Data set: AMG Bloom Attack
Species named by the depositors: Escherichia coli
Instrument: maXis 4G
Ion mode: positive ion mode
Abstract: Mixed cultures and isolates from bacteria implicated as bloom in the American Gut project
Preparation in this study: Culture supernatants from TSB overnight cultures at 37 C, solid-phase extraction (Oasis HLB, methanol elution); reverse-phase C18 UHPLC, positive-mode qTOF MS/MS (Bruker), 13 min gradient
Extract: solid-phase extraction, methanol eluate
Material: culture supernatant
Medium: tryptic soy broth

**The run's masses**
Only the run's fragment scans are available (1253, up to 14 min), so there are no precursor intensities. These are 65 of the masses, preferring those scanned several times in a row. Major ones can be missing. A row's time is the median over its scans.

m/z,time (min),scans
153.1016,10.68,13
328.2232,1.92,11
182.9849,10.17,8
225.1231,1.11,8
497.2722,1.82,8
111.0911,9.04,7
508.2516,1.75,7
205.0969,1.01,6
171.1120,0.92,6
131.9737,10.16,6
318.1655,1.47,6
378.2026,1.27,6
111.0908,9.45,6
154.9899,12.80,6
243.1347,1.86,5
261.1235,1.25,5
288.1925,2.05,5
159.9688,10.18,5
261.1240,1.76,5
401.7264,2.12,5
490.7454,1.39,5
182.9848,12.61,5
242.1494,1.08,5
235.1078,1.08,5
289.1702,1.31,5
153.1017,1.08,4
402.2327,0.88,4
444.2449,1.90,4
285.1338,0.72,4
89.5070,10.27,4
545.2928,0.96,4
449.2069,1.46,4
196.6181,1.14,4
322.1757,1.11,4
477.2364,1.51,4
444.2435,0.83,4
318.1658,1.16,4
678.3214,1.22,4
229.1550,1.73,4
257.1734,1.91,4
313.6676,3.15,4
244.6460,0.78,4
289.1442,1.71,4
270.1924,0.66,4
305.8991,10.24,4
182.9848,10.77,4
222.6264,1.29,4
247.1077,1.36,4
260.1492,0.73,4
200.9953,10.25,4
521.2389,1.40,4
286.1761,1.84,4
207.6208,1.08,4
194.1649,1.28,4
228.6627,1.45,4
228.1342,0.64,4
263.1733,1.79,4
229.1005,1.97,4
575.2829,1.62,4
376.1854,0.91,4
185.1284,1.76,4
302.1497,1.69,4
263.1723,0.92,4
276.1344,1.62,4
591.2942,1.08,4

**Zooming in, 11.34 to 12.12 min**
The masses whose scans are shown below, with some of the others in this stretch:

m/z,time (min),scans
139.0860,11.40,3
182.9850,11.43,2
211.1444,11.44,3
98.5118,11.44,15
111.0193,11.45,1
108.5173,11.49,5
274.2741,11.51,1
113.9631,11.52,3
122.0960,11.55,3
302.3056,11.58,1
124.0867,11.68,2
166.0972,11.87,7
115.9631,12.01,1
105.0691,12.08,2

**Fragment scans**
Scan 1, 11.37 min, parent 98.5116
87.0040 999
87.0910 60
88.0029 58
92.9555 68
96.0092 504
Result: Formula: undetermined. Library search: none.

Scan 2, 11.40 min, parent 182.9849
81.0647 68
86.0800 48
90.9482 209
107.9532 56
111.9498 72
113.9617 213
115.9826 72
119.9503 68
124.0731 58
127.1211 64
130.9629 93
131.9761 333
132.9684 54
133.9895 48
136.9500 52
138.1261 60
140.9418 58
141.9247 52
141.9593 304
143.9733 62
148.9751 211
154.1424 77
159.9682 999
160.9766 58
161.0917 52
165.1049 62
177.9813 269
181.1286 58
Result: Reads as inorganic or metal-containing ion. This scan alone may not settle the call. Estimated probability 0.78.

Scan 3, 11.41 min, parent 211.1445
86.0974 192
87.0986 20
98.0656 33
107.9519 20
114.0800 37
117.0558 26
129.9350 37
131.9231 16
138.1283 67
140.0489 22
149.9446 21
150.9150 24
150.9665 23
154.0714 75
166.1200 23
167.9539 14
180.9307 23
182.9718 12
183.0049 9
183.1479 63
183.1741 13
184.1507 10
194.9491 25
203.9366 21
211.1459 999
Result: Likely formula C11H18N2O2 ([M+H]+, ion C11H19N2O2+). Estimated probability 0.87.
Chance of each structure for C11H18N2O2 [M+H]+:
  Cyclo(proline-leucine), CC(C)CC1NC(=O)C2CCCN2C1=O: 0.16
  something else: 0.84
Assigned peaks:
  86.0974 C5H12N+
  138.1283 C9H16N+ (loss of C2H3NO2)
  183.1479 C10H19N2O+ (loss of CO)
  211.1459 C11H19N2O2+ (precursor)

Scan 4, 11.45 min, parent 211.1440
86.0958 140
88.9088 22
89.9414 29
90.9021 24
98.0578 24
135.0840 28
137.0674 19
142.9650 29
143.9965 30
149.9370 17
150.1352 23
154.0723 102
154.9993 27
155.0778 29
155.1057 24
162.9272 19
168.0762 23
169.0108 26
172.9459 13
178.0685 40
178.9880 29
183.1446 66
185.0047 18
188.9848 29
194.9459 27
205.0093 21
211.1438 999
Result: Likely formula C11H18N2O2 ([M+H]+, ion C11H19N2O2+).

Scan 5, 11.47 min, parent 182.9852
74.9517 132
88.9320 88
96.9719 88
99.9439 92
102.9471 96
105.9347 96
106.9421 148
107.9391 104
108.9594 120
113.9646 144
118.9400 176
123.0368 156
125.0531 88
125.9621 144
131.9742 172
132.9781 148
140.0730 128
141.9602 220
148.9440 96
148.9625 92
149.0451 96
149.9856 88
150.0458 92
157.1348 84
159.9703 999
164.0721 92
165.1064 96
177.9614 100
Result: Reads as inorganic or metal-containing ion. This scan alone may not settle the call. Estimated probability 0.78.

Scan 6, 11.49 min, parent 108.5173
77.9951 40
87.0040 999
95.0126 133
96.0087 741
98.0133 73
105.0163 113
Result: Formula: undetermined. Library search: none.

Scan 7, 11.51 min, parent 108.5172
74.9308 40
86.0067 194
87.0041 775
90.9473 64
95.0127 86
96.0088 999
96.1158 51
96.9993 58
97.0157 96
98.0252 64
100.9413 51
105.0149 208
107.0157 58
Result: Formula: undetermined. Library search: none.

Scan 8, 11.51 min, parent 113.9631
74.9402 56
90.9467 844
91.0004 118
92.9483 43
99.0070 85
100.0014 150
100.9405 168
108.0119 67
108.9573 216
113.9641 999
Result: Reads as inorganic or metal-containing ion. Estimated probability 0.80.

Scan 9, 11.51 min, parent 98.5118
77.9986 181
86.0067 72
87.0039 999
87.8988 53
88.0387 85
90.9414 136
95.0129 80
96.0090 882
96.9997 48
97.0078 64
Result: Formula: undetermined. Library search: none.

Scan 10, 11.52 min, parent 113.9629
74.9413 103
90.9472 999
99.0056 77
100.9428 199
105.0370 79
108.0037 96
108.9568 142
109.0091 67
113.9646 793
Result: Reads as inorganic or metal-containing ion. Estimated probability 0.80.

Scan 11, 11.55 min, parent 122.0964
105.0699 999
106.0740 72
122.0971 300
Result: Ion formula C8H12N+; adduct and structure open. This scan alone may not settle the call. Estimated probability 0.94.
Assigned peaks:
  105.0699 C8H9+ (loss of NH3)
  122.0971 C8H12N+ (precursor)

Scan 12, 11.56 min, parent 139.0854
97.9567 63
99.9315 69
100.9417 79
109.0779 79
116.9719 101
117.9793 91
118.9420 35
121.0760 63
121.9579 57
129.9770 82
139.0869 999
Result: Best ion formula, uncertain: C7H11N2O+. This scan alone may not settle the call.

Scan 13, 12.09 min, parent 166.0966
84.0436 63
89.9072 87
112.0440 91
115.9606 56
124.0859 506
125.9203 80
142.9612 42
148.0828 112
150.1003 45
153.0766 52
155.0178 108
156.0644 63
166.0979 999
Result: Best ion formula, uncertain: C8H12N3O+. This scan alone may not settle the call.

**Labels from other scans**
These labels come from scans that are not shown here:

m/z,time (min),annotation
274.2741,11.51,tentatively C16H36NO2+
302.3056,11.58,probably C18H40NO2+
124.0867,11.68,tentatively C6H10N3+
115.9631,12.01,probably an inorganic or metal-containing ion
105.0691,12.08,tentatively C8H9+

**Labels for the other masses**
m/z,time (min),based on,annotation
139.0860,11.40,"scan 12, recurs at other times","tentatively C7H11N2O+ (perhaps background, or a peak's tail)"
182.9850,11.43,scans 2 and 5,probably an inorganic or metal-containing ion
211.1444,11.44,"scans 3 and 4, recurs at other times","probably C11H18N2O2 [M+H]+ (perhaps background, or a peak's tail)"
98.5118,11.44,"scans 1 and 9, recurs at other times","unassigned (perhaps background, or a peak's tail)"
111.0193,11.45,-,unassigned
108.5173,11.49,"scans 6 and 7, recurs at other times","unassigned (perhaps background, or a peak's tail)"
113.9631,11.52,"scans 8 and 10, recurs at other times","probably an inorganic or metal-containing ion (perhaps background, or a peak's tail)"
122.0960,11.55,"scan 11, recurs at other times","probably C8H12N+ (perhaps background, or a peak's tail)"
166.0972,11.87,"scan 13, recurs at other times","tentatively C8H12N3O+ (perhaps background, or a peak's tail)"